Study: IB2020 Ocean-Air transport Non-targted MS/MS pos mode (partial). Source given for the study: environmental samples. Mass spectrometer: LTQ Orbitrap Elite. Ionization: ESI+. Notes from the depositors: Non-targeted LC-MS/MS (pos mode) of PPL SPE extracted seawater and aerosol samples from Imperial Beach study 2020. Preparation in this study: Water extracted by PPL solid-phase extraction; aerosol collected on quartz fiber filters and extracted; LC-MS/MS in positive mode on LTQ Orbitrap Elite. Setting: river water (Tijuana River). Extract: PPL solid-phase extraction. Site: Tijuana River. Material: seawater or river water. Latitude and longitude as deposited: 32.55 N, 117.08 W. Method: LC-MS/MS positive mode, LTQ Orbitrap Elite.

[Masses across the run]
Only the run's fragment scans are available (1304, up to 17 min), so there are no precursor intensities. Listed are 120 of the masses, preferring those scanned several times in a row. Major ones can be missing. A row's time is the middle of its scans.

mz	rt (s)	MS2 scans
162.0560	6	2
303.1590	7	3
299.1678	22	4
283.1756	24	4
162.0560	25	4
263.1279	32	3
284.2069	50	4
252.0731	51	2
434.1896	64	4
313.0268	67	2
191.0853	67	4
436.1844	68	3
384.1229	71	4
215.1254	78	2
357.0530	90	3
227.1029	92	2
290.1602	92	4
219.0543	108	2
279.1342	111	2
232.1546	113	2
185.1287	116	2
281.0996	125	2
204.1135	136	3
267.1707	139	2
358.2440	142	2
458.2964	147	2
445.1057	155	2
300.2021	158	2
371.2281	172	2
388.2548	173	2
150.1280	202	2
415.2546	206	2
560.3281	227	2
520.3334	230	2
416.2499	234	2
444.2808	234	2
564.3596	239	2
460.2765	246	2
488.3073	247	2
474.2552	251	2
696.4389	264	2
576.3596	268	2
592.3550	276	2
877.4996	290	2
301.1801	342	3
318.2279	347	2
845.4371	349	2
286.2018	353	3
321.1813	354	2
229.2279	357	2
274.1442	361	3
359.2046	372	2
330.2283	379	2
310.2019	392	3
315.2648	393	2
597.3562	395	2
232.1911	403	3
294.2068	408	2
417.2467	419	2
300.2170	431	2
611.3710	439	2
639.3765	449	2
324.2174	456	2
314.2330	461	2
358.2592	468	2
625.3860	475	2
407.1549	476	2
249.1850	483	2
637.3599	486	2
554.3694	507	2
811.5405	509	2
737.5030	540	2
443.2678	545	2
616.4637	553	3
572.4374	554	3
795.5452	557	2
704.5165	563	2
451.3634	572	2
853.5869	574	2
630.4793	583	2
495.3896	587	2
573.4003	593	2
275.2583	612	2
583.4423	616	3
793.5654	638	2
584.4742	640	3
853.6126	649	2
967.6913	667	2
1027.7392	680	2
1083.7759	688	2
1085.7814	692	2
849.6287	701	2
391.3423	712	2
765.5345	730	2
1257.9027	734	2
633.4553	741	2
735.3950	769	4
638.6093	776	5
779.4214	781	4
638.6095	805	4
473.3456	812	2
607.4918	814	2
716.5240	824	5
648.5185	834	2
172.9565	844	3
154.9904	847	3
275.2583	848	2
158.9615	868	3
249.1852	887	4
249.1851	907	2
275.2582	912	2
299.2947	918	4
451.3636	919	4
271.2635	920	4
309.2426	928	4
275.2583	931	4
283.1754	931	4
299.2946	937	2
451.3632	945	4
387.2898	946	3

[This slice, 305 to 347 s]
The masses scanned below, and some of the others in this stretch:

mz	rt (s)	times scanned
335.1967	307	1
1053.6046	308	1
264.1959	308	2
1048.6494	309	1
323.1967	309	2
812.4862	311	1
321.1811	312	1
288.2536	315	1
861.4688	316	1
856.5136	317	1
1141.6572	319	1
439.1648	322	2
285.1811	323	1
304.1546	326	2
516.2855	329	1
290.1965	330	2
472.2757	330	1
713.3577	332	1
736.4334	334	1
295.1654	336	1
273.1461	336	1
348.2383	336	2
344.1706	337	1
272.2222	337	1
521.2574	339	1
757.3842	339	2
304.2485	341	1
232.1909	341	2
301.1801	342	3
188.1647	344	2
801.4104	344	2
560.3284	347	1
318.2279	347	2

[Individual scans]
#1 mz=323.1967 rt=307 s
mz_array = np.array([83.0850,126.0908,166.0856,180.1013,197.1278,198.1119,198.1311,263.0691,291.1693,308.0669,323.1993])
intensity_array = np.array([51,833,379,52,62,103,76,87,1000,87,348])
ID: C17H27N2O4+; most likely C17H26N2O4 as [M+H]+. No structure assigned.
Assigned peaks:
m/z 291.1693 C16H23N2O3+ loss of CH4O
m/z 198.1119 C10H16NO3+
m/z 197.1278 C10H17N2O2+
m/z 180.1013 C10H14NO2+
m/z 166.0856 C9H12NO2+
m/z 126.0908 C7H12NO+
m/z 83.0850 C6H11+

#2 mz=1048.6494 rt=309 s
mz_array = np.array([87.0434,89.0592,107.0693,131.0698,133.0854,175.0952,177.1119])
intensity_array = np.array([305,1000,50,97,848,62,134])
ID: [M+NH4]+ of C46H94O24; best candidate, uncertain: OCCOCCOCCOCCOCCOCCOCCOCCOCCOCCOCCOCCOCCOCCOCCOCCOCCOCCOCCOCCOCCOCCOCCO.
Structure candidates for C46H94O24 [M+NH4]+, most likely first:
OCCOCCOCCOCCOCCOCCOCCOCCOCCOCCOCCOCCOCCOCCOCCOCCOCCOCCOCCOCCOCCOCCOCCO: 67%
not listed: 33%
Assigned peaks:
m/z 177.1119 C8H17O4+
m/z 175.0952 C8H15O4+
m/z 133.0854 C6H13O3+
m/z 131.0698 C6H11O3+
m/z 107.0693 C4H11O3+
m/z 89.0592 C4H9O2+
m/z 87.0434 C4H7O2+

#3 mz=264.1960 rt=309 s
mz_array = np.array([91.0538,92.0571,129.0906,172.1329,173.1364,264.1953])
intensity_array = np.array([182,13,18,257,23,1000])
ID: C16H26NO2+; most likely C16H26NO2 as [M]+. No structure assigned.
Structure candidates, most likely first:
COC(=O)CCCCC[N+](C)(C)Cc1ccccc1 as [M]+ (in silico): 21%
methyl 6-[benzyl(ethyl)amino]hexanoate, CCN(CCCCCC(=O)OC)Cc1ccccc1 as [M+H]+: 9%
not listed: 70%
Assigned peaks:
m/z 264.1953 precursor
m/z 172.1329 C9H18NO2+ loss of C7H8
m/z 129.0906 C7H13O2+
m/z 91.0538 C7H7+

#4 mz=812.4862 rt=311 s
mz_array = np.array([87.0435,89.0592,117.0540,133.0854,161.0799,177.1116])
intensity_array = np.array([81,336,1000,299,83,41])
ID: [M+NH4]+ of C35H70O19; best candidate, uncertain: COC(=O)COCCOCCOCCOCCOCCOCCOCCOCCOCCOCCOCCOCCOCCOCCOCCOCCO.
Structure candidates for C35H70O19 [M+NH4]+, most likely first:
COC(=O)COCCOCCOCCOCCOCCOCCOCCOCCOCCOCCOCCOCCOCCOCCOCCOCCO: 64%
O=C(O)CCOCCOCCOCCOCCOCCOCCOCCOCCOCCOCCOCCOCCOCCOCCOCCOCCO: 4%
not listed: 32%
Assigned peaks:
m/z 177.1116 C8H17O4+
m/z 161.0799 C7H13O4+
m/z 133.0854 C6H13O3+
m/z 117.0540 C5H9O3+
m/z 89.0592 C4H9O2+
m/z 87.0435 C4H7O2+

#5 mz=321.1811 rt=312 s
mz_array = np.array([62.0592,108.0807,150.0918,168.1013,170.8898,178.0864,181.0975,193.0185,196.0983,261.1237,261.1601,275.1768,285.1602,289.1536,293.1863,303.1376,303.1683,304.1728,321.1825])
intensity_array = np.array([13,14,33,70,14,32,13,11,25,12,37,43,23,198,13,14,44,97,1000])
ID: Mass differences fit H2O to 303.1683, CH4O to 289.1536. Fragments with one fitting formula: 168.1013 C9H14NO2+, 108.0807 C7H10N+. Formula: undetermined. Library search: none.

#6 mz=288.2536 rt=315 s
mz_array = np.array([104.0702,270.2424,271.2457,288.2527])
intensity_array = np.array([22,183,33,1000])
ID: C16H34NO3+; most likely C16H33NO3 as [M+H]+. No structure assigned.
Structure candidates for C16H33NO3 [M+H]+, most likely first:
carboxymethyl-(2-hydroxydodecyl)-dimethylazanium, CCCCCCCCCCC(O)C[N+](C)(C)CC(=O)[O-]: 14%
3-[2-hydroxydodecyl(methyl)amino]propanoic acid, CCCCCCCCCCC(O)CN(C)CCC(=O)O: 6%
not listed: 80%
Assigned peaks:
m/z 288.2527 precursor
m/z 270.2424 C16H32NO2+ loss of H2O
m/z 104.0702 C4H10NO2+

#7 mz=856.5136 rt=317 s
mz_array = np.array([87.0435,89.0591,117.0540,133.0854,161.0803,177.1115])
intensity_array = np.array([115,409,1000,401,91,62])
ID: [M+NH4]+ of C37H74O20; best candidate, uncertain: COC(=O)COCCOCCOCCOCCOCCOCCOCCOCCOCCOCCOCCOCCOCCOCCOCCOCCOCCO. Likely class: Carboxylic acids and derivatives.
Structure candidates for C37H74O20 [M+NH4]+, most likely first:
COC(=O)COCCOCCOCCOCCOCCOCCOCCOCCOCCOCCOCCOCCOCCOCCOCCOCCOCCO: 52%
O=C(O)CCOCCOCCOCCOCCOCCOCCOCCOCCOCCOCCOCCOCCOCCOCCOCCOCCOCCO: 7%
not listed: 41%
Assigned peaks:
m/z 177.1115 C8H17O4+
m/z 161.0803 C7H13O4+
m/z 133.0854 C6H13O3+
m/z 117.0540 C5H9O3+
m/z 89.0591 C4H9O2+
m/z 87.0435 C4H7O2+

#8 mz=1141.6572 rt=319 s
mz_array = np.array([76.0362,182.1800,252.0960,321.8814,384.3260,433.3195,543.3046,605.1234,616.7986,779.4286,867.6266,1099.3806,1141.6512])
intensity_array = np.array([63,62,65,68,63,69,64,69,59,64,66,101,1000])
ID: Tentative composition C52H101O26+. This ion alone may not settle the call.

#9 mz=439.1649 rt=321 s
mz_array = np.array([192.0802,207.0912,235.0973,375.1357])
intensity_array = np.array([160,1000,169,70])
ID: Tentatively CC(O)CCc1nc(Cl)c(CO)n1Cc1ccc(-c2ccccc2-c2nn[nH]n2)cc1 or a related isomer (C22H23ClN6O2, [M+H]+).
Structure candidates for C22H23ClN6O2 [M+H]+, most likely first:
CC(O)CCc1nc(Cl)c(CO)n1Cc1ccc(-c2ccccc2-c2nn[nH]n2)cc1: 41%
CCCC(O)c1nc(Cl)c(CO)n1Cc1ccc(-c2ccccc2-c2nn[nH]n2)cc1: 6%
not listed: 53%
Assigned peaks:
m/z 235.0973 C14H11N4+
m/z 207.0912 C14H11N2+
m/z 192.0802 C14H10N+

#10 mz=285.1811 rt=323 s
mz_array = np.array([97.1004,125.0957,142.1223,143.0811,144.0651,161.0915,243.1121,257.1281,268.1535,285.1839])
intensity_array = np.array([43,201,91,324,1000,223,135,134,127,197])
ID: C14H25N2O4+; most likely C14H24N2O4 as [M+H]+. No structure assigned.
Structure candidates, most likely first:
CCCCCC=CC(=O)NC(CCC(N)=O)C(=O)OC as [M+H]+ (in silico): 15%
CCCCCC(O)CC(=O)NC(CCC(N)=O)C(=O)OC as [M+H-H2O]+ (in silico): 5%
not listed: 80%
Assigned peaks:
m/z 268.1535 C14H22NO4+ loss of NH3
m/z 161.0915 C6H13N2O3+
m/z 144.0651 C6H10NO3+
m/z 143.0811 C6H11N2O2+
m/z 142.1223 C8H16NO+
m/z 125.0957 C8H13O+
m/z 97.1004 C7H13+

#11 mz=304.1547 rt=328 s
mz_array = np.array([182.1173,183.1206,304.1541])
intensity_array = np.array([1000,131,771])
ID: Cocaine, C17H21NO4, [M+H]+, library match (level 2). SMILES COC(=O)C1C(OC(=O)c2ccccc2)CC2CCC1N2C.
Assigned peaks:
m/z 304.1541 precursor
m/z 182.1173 C10H16NO2+

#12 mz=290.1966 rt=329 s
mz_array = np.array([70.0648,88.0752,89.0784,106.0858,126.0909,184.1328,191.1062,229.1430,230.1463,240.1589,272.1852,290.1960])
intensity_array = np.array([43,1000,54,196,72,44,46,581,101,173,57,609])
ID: C14H28NO5+; most likely C14H27NO5 as [M+H]+. No structure assigned.
Structure candidates for C14H27NO5 [M+H]+, most likely first:
O=C(O)CCCCCCCCC(=O)OCCNCCO (in silico): 11%
not listed: 89%
Assigned peaks:
m/z 290.1960 precursor
m/z 272.1852 C14H26NO4+ loss of H2O
m/z 240.1589 C13H22NO3+
m/z 229.1430 C12H21O4+ loss of C2H7NO
m/z 191.1062 C12H15O2+
m/z 184.1328 C10H18NO2+
m/z 126.0909 C7H12NO+
m/z 106.0858 C4H12NO2+
m/z 88.0752 C4H10NO+
m/z 70.0648 C4H8N+

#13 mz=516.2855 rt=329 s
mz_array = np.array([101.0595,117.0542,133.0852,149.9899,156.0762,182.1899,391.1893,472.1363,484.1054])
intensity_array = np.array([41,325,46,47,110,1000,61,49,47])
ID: Fragments with one fitting formula: 156.0762 C6H10N3O2+, 117.0542 C5H9O3+. Formula: undetermined. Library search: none.

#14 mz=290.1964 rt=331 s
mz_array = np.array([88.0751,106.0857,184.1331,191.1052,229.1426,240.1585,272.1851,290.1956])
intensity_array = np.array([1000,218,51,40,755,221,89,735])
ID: C14H28NO5+; most likely C14H27NO5 as [M+H]+. No structure assigned.
Structure candidates for C14H27NO5 [M+H]+, most likely first:
O=C(O)CCCCCCCCC(=O)OCCNCCO (in silico): 11%
not listed: 89%
Assigned peaks:
m/z 290.1956 precursor
m/z 272.1851 C14H26NO4+ loss of H2O
m/z 240.1585 C13H22NO3+
m/z 229.1426 C12H21O4+ loss of C2H7NO
m/z 191.1052 C12H15O2+
m/z 184.1331 C10H18NO2+
m/z 106.0857 C4H12NO2+
m/z 88.0751 C4H10NO+

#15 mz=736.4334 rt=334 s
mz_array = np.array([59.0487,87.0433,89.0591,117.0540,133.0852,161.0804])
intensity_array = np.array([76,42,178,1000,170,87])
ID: C32H66NO17+; most likely C32H62O17 as [M+NH4]+. No structure assigned. Likely class: Carboxylic acids and derivatives.
Structure candidates for C32H62O17 [M+NH4]+, most likely first:
CCOC(=O)CCOCCOCCOCCOCCOCCOCCOCCOCCOCCOCCOCCOCCOCC(=O)OC: 37%
COC(=O)CCOCCOCCOCCOCCOCCOCCOCCOCCOCCOCCOCCOCCOCCC(=O)OC: 19%
CCOC(=O)CCOCCOCCOCCOCCOCCOCCOCCOCCOCCOCCOCCOCCOCCC(=O)O: 4%
not listed: 40%
Assigned peaks:
m/z 161.0804 C7H13O4+
m/z 133.0852 C6H13O3+
m/z 117.0540 C5H9O3+
m/z 89.0591 C4H9O2+
m/z 87.0433 C4H7O2+
m/z 59.0487 C3H7O+

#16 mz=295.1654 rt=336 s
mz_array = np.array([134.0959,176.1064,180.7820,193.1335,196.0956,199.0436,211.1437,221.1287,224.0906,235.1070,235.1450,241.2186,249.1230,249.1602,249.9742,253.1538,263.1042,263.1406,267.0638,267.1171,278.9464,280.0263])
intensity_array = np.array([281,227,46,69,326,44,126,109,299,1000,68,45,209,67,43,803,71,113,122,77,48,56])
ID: Composition C15H23N2O4+; not identified further.
Assigned peaks:
m/z 253.1538 C13H21N2O3+ loss of C2H2O
m/z 249.1230 C13H17N2O3+ loss of C2H6O
m/z 235.1070 C12H15N2O3+ loss of C3H8O
m/z 224.0906 C11H14NO4+ loss of C4H9N
m/z 211.1437 C11H19N2O2+ loss of C4H4O2
m/z 196.0956 C10H14NO3+ loss of C5H9NO
m/z 193.1335 C11H17N2O+
m/z 176.1064 C11H14NO+
m/z 134.0959 C9H12N+

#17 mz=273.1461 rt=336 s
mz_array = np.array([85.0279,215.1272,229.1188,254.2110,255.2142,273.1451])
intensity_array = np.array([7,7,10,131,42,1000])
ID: Composition C15H22NaO3+; not identified further. This ion alone may not settle the call.

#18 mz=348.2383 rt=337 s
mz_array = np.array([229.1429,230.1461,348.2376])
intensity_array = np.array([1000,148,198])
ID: Tentative composition C17H34NO6+.
Assigned peaks:
m/z 348.2376 precursor
m/z 229.1429 C12H21O4+

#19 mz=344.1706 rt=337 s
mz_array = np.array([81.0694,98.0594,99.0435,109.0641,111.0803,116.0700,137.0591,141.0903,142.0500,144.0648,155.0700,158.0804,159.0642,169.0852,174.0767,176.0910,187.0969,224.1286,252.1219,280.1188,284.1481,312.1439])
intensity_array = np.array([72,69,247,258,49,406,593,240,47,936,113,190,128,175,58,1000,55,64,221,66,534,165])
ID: Mass differences fit CH4O to 312.1439, C2H4O2 to 284.1481, C8H13NO5 to 141.0903. Candidate ion formulas, none certain: C16H26NO7+ 0.89. Under C16H26NO7+: peaks explained: 312.1439 C15H22NO6+, 284.1481 C14H22NO5+, 252.1219 C13H18NO4+, 176.0910 C7H14NO4+, 169.0852 C9H13O3+, 159.0642 C7H11O4+, 158.0804 C7H12NO3+, 155.0700 C8H11O3+, 141.0903 C8H13O2+, 137.0591 C8H9O2+, 111.0803 C7H11O+, 109.0641 C7H9O+, 99.0435 C5H7O2+, 81.0694 C6H9+. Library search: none.

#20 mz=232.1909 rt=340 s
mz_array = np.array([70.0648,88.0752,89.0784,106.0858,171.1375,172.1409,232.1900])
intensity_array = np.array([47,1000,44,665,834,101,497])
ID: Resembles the [M+H]+ spectrum of Lauryl diethanolamide (CCCCCCCCCCCC(=O)N(CCO)CCO, m/z 288.2533); the precursor differs by -C4H8. Likely C12H25NO3, observed as [M+H]+. Suggests C4H8 fewer (shorter chain). The scaffold is a hypothesis.
Assigned peaks:
m/z 232.1900 precursor
m/z 171.1375 C10H19O2+ loss of C2H7NO
m/z 106.0858 C4H12NO2+
m/z 88.0752 C4H10NO+
m/z 70.0648 C4H8N+

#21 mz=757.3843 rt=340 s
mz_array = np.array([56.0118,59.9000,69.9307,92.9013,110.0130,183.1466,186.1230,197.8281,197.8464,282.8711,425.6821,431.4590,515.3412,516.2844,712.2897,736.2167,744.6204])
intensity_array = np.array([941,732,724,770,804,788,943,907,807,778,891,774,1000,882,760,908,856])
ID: Tentative composition C32H62NaO18+. This ion alone may not settle the call.

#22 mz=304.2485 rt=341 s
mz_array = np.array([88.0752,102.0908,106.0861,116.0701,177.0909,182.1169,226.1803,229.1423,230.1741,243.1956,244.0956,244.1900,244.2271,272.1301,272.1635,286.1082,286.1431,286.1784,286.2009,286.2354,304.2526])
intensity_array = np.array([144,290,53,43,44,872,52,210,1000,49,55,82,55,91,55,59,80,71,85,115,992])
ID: Tentative composition C16H34NO4+.
Assigned peaks:
m/z 244.1900 C13H26NO3+ loss of C3H8O
m/z 230.1741 C12H24NO3+ loss of C4H10O
m/z 116.0701 C5H10NO2+
m/z 106.0861 C4H12NO2+
m/z 102.0908 C5H12NO+
m/z 88.0752 C4H10NO+

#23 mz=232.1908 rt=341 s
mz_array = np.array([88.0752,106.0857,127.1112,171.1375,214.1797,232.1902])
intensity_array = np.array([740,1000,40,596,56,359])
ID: Likely N,N-bis(2-hydroxyethyl)octanamide, CCCCCCCC(=O)N(CCO)CCO (C12H25NO3, [M+H]+). Likely class: Fatty Acyls.
Structure candidates for C12H25NO3 [M+H]+, most likely first:
N,N-bis(2-hydroxyethyl)octanamide, CCCCCCCC(=O)N(CCO)CCO: 78%
not listed: 22%
Assigned peaks:
m/z 232.1902 precursor
m/z 214.1797 C12H24NO2+ loss of H2O
m/z 171.1375 C10H19O2+ loss of C2H7NO
m/z 127.1112 C8H15O+
m/z 106.0857 C4H12NO2+
m/z 88.0752 C4H10NO+

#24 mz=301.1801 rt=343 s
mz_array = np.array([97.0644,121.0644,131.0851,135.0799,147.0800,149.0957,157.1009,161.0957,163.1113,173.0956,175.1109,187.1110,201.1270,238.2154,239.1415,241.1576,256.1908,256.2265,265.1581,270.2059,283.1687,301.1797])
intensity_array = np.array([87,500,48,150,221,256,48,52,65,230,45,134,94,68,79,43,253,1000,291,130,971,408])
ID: C19H25O3+; most likely C19H24O3 as [M+H]+. No structure assigned.
Structure candidates for C19H24O3 [M+H]+, most likely first:
CC12C=CC(=O)C=C1CCC1C2C(O)CC2(C)C(=O)CCC12: 19%
Testolactone, CC12CCC3C(CCC4=CC(=O)C=CC43C)C1CCC(=O)O2: 7%
14-Hydroxyandrosta-1,4-diene-3,17-dione, CC12C=CC(=O)C=C1CCC1C2CCC2(C)C(=O)CCC12O: 6%
CC12C=CC(=O)C=C1CCC1C2CC(O)C2(C)C(=O)CCC12: 3%
not listed: 65%
Assigned peaks:
m/z 301.1797 precursor
m/z 283.1687 C19H23O2+ loss of H2O
m/z 265.1581 C19H21O+ loss of 2 H2O
m/z 241.1576 C17H21O+ loss of C2H4O2
m/z 239.1415 C17H19O+ loss of C2H6O2
m/z 201.1270 C14H17O+
m/z 187.1110 C13H15O+
m/z 175.1109 C12H15O+
m/z 173.0956 C12H13O+
m/z 163.1113 C11H15O+
m/z 161.0957 C11H13O+
m/z 157.1009 C12H13+
m/z 149.0957 C10H13O+
m/z 147.0800 C10H11O+
m/z 135.0799 C9H11O+
m/z 131.0851 C10H11+
m/z 121.0644 C8H9O+
m/z 97.0644 C6H9O+

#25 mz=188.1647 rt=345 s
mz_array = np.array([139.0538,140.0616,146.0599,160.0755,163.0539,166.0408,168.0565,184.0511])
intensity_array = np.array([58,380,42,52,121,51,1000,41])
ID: Composition C10H22NO2+; not identified further. This scan alone may not settle the call.

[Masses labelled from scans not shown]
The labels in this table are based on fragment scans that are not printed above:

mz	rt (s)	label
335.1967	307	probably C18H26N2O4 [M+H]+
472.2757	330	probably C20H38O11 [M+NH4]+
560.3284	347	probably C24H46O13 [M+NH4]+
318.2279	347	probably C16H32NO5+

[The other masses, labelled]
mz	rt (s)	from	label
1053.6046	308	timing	probably [M+Na]+ of the molecule that gives 1048.6494 (C46H94O24), usually a lab contaminant
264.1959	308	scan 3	probably C16H26NO2 [M]+
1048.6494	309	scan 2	tentatively OCCOCCOCCOCCOCCOCCOCCOCCOCCOCCOCCOCCOCCOCCOCCOCCOCCOCCOCCOCCOCCOCCOCCO, C46H94O24 [M+NH4]+, usually a lab contaminant
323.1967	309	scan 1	probably C17H26N2O4 [M+H]+
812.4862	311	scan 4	tentatively COC(=O)COCCOCCOCCOCCOCCOCCOCCOCCOCCOCCOCCOCCOCCOCCOCCOCCO, C35H70O19 [M+NH4]+, usually a lab contaminant
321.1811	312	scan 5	unknown
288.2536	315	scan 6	probably C16H33NO3 [M+H]+
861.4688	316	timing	probably [M+Na]+ of the molecule that gives 856.5136 (C37H74O20), usually a lab contaminant
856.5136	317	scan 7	tentatively COC(=O)COCCOCCOCCOCCOCCOCCOCCOCCOCCOCCOCCOCCOCCOCCOCCOCCOCCO, C37H74O20 [M+NH4]+, usually a lab contaminant
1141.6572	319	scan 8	tentatively C52H101O26+
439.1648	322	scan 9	tentatively CC(O)CCc1nc(Cl)c(CO)n1Cc1ccc(-c2ccccc2-c2nn[nH]n2)cc1 or an isomer, C22H23ClN6O2 [M+H]+
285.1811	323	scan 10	probably C14H24N2O4 [M+H]+
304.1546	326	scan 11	putatively Cocaine, C17H21NO4 [M+H]+
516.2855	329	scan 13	unknown
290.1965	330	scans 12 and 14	probably C14H27NO5 [M+H]+
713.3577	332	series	probably a PEG-type polymer or detergent, in a series with steps of C2H4O
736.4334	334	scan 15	probably C32H62O17 [M+NH4]+
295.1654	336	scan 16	C15H23N2O4+
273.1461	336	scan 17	probably C15H22NaO3+
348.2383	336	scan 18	tentatively C17H34NO6+
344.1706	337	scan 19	unknown
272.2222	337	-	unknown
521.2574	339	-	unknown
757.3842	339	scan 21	tentatively C32H62NaO18+, in a PEG-type series, so probably a contaminant
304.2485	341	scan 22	tentatively C16H34NO4+
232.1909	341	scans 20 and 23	likely N,N-bis(2-hydroxyethyl)octanamide, C12H25NO3 [M+H]+, usually a lab contaminant
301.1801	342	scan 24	probably C19H24O3 [M+H]+
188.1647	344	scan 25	probably C10H22NO2+
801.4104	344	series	probably a PEG-type polymer or detergent, in a series with steps of C2H4O

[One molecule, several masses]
- At 309 s, 2 masses probably come from one molecule, tentatively OCCOCCOCCOCCOCCOCCOCCOCCOCCOCCOCCOCCOCCOCCOCCOCCOCCOCCOCCOCCOCCOCCOCCO (C46H94O24), usually a lab contaminant: 1048.6494 [M+NH4]+ and 1053.6046 [M+Na]+.
- At 317 s, 2 masses probably come from one molecule, tentatively COC(=O)COCCOCCOCCOCCOCCOCCOCCOCCOCCOCCOCCOCCOCCOCCOCCOCCOCCO (C37H74O20), usually a lab contaminant: 856.5136 [M+NH4]+ and 861.4688 [M+Na]+.